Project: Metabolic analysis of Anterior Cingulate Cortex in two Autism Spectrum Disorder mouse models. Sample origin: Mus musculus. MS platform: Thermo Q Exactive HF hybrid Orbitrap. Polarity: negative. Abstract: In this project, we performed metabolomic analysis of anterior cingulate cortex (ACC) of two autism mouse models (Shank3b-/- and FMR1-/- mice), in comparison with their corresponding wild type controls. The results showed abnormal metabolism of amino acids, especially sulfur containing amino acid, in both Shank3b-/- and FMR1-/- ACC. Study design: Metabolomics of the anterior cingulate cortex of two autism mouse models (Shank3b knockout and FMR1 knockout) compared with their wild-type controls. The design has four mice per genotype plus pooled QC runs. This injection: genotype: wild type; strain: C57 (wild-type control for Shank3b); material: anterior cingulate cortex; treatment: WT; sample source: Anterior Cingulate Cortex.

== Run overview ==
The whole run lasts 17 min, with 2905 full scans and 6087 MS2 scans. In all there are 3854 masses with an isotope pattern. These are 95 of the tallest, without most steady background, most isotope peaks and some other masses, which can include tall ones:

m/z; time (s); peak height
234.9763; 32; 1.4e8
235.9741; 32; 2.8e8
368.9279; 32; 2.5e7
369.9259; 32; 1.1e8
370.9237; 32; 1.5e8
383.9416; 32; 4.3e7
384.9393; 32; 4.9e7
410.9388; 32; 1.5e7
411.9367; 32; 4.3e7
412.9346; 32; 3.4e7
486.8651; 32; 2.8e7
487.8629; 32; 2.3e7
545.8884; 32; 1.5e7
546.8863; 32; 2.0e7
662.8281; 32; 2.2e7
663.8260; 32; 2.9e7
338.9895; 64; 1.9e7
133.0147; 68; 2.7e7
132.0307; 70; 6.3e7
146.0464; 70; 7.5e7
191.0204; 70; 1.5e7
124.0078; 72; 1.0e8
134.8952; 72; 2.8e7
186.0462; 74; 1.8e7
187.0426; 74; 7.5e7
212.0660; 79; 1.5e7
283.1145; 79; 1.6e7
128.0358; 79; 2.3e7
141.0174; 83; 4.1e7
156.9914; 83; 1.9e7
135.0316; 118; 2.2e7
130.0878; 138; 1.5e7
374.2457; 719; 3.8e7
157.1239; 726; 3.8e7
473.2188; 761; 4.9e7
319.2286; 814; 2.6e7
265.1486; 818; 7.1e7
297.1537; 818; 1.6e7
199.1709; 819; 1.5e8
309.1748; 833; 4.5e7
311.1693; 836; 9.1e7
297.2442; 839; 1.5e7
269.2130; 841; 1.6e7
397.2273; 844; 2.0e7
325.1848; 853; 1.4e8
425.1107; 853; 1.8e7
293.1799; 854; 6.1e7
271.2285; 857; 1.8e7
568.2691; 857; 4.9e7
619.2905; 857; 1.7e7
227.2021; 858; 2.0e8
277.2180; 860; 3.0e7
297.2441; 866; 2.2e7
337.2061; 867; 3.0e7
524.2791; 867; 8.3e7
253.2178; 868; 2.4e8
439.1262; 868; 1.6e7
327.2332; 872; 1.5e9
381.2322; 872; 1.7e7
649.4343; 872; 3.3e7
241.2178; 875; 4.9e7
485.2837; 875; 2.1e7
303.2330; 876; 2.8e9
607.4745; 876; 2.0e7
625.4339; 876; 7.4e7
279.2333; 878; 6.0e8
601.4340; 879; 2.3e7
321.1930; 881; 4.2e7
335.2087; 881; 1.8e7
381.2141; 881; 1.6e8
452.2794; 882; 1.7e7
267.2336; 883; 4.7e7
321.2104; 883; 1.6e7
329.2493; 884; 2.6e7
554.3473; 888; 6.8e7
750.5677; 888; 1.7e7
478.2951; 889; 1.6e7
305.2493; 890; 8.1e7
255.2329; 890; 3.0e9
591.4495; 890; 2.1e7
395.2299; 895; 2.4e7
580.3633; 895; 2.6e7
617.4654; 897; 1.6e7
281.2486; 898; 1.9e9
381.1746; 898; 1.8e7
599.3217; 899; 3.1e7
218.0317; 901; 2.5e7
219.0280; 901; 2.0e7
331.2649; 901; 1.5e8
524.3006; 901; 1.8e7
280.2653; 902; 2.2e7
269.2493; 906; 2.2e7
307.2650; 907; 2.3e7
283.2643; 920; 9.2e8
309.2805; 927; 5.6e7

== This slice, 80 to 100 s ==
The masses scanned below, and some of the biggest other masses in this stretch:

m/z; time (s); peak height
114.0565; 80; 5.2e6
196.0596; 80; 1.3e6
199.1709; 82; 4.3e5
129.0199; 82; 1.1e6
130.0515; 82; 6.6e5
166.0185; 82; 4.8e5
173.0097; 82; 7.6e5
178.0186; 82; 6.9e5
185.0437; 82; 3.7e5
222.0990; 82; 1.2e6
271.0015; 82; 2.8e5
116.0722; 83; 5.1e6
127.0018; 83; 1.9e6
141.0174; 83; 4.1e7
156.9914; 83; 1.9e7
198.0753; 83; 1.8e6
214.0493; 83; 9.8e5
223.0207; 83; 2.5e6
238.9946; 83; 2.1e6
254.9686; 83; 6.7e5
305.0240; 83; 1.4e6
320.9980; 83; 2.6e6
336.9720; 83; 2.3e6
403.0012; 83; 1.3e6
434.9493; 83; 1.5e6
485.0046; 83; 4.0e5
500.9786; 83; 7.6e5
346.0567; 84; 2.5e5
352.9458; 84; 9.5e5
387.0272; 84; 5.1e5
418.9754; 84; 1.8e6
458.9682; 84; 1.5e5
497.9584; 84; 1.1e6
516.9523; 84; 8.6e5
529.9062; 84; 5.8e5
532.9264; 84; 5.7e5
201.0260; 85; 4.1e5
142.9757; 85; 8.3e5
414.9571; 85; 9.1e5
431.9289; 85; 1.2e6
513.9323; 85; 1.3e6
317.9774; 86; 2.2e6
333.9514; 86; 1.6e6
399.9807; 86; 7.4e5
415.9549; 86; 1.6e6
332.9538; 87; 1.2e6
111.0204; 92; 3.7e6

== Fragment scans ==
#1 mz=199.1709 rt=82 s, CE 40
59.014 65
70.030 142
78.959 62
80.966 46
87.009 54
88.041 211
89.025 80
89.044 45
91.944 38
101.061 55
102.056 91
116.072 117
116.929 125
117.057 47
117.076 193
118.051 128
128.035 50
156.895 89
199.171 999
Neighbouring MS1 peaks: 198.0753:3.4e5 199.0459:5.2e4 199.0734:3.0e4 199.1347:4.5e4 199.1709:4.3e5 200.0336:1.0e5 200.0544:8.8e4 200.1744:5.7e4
Tentative composition C12H23O2-.

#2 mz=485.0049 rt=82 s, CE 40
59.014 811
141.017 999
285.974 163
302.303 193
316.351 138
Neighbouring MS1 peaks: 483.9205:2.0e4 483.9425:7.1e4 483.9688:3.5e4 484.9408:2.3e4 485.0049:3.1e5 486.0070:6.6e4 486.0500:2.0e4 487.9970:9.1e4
Likely salt cluster ion: C12H18O12Na4K-.

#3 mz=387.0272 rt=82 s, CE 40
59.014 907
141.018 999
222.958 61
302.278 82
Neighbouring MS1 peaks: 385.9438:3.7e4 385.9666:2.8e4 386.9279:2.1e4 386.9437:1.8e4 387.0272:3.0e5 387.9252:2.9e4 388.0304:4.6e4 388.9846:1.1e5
Likely salt cluster ion: C10H15O10Na4-.

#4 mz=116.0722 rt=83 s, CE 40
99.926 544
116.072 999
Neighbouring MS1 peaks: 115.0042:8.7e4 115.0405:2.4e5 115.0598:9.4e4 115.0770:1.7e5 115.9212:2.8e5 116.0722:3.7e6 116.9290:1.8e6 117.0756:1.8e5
Tentative composition C5H10NO2-. This scan alone may not settle the call.

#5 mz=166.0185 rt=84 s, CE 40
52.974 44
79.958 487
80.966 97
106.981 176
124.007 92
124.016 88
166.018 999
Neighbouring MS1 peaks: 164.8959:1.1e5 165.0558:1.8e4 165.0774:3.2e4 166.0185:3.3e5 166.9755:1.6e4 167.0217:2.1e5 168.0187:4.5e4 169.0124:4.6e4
Mass differences fit C2H2O to 124.007. No formula scored well. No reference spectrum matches.

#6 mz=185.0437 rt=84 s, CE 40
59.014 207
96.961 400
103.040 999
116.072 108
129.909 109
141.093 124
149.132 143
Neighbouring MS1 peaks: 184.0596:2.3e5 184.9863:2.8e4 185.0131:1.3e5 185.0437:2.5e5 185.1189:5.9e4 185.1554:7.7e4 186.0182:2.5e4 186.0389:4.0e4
No formula scored well. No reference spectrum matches. The spectrum may be mixed.

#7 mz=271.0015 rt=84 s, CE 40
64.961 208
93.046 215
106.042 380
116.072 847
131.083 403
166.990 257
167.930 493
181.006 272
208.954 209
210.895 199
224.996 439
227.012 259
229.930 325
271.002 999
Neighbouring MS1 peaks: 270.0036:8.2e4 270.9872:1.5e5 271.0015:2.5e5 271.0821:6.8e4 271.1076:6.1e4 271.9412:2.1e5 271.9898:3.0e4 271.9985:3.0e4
Mass differences fit CO2 to 227.012, CH2O2 to 224.996. No formula scored well. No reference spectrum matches. The spectrum may be mixed.

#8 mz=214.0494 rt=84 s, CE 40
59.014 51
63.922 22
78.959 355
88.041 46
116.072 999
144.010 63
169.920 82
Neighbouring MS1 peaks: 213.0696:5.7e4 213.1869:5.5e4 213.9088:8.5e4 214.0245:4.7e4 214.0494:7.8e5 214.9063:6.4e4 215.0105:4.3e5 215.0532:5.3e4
Likely formula C4H12NO4P ([M+HCOO]-, ion C5H13NO6P-). Likely class: Organic phosphoric acids and derivatives. Another ion of the same compound would help confirm this.
Annotated peaks: 59.014 C2H3O2-; 78.959 O3P-; 88.041 C3H6NO2-; 116.072 C5H10NO2- (H3PO4 lost)

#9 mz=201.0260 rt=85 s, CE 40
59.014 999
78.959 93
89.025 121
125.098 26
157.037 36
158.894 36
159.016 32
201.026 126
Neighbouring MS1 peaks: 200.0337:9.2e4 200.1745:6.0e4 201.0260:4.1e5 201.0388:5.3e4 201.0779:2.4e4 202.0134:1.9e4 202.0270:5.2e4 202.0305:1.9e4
No formula scored well. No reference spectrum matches.

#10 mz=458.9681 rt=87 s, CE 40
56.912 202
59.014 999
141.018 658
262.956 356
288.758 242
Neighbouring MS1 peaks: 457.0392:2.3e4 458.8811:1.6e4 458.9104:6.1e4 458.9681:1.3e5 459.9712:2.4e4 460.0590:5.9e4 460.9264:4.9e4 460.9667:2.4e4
Likely salt cluster ion: C10H16O11Na3K2-.

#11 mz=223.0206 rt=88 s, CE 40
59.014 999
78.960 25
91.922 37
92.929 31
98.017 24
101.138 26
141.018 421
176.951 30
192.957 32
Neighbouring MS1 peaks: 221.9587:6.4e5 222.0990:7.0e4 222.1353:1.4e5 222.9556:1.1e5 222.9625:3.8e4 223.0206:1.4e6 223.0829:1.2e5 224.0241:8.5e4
Likely salt cluster ion: C6H9O6Na2-.

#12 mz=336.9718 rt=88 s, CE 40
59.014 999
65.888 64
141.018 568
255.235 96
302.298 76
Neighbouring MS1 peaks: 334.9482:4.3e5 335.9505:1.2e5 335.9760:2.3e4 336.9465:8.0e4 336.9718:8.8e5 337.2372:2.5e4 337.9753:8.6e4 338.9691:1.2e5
Likely salt cluster ion: C8H12O8NaK2-.

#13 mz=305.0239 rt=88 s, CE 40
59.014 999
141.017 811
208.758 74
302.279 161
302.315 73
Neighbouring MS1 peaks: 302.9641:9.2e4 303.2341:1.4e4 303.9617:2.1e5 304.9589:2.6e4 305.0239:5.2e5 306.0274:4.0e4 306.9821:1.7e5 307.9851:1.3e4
Likely salt cluster ion: C8H12O8Na3-. This scan alone may not settle the call.

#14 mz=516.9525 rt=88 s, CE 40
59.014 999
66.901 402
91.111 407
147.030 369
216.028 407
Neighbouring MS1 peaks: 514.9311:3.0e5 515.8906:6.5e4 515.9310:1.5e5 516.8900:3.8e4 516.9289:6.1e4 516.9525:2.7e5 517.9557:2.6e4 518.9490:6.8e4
Likely salt cluster ion: C10H18O14PNa2K2-. This scan alone may not settle the call.

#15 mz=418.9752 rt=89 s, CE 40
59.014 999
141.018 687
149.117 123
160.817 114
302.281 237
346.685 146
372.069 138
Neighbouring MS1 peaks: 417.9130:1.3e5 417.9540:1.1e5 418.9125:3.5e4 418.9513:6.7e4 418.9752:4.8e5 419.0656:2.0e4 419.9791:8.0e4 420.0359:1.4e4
Likely salt cluster ion: C8H15O12PNa2K-. This scan alone may not settle the call.

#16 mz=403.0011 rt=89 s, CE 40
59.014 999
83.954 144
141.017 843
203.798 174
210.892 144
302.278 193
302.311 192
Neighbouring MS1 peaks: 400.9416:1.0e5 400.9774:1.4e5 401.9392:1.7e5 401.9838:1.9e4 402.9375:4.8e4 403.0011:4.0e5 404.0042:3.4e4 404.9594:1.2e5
Likely salt cluster ion: C10H15O10Na3K-.

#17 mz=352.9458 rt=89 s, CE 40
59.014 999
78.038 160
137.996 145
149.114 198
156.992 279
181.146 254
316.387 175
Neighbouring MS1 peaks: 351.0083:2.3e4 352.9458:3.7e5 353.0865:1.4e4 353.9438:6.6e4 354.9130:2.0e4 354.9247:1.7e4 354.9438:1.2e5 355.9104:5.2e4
Likely salt cluster ion: C6H12O10PK2-. This scan alone may not settle the call.

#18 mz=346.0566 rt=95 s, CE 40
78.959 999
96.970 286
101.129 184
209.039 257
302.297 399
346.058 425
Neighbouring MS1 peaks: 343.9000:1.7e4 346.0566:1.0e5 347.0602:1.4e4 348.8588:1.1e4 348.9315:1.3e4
Likely formula C10H14N5O7P ([M-H]-, ion C10H13N5O7P-).
Structure candidates for C10H14N5O7P [M-H]-, most likely first: 2'-Deoxyguanosine 5'-monophosphate, Nc1nc(O)c2ncn(C3CC(O)C(COP(=O)(O)O)O3)c2n1 0.27; Zidovudine monophosphate, Cc1cn(C2CC(N=[N+]=[N-])C(COP(=O)(O)O)O2)c(=O)nc1O 0.06; adenosine 5'-monophosphate, Nc1ncnc2c1ncn2C1OC(COP(=O)(O)O)C(O)C1O 0.06; other 0.61
Annotated peaks: 78.959 O3P-; 96.970 H2O4P-; 346.058 C10H13N5O7P- precursor

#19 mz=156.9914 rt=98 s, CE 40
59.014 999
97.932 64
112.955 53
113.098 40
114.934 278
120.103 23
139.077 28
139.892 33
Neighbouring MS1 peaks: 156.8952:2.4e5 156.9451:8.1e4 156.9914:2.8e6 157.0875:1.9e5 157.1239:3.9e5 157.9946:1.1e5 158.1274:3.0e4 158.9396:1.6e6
Mass differences fit H3PO4 to 59.014. No formula scored well. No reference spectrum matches.

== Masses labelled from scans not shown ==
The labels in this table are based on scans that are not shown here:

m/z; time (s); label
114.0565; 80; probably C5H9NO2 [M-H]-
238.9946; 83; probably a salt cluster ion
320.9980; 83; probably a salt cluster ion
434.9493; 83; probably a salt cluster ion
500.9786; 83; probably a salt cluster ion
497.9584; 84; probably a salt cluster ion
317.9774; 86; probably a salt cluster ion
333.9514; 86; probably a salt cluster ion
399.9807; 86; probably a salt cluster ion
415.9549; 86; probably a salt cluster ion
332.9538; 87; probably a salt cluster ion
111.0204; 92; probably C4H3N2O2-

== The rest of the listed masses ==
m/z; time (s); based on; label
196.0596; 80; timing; probably [M-H+CH3COONa]- of the molecule that gives 114.0565 (C5H9NO2)
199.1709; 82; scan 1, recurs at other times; tentatively C12H23O2- (perhaps background, or a peak's tail)
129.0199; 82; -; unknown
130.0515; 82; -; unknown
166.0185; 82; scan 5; unknown
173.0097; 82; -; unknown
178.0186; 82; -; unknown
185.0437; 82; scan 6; unknown
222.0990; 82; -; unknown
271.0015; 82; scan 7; unknown
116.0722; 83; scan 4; tentatively C5H10NO2-
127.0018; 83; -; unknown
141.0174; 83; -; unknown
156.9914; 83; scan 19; unknown
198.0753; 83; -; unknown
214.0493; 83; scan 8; probably C4H12NO4P [M+HCOO]-
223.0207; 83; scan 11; probably a salt cluster ion
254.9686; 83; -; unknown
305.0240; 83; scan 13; probably a salt cluster ion
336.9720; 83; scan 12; probably a salt cluster ion
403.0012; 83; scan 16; probably a salt cluster ion
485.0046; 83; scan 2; probably a salt cluster ion
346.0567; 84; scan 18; probably C10H14N5O7P [M-H]-
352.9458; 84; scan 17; probably a salt cluster ion
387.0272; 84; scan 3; probably a salt cluster ion
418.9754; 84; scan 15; probably a salt cluster ion
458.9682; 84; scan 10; probably a salt cluster ion
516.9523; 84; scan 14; probably a salt cluster ion
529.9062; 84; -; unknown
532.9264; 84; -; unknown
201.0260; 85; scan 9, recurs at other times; unknown (perhaps background, or a peak's tail)
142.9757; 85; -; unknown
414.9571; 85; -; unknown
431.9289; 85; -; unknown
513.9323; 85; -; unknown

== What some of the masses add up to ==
- At 80 s, 2 masses probably come from one molecule, C5H9NO2: 114.0565 [M-H]- and 196.0596 [M-H+CH3COONa]-.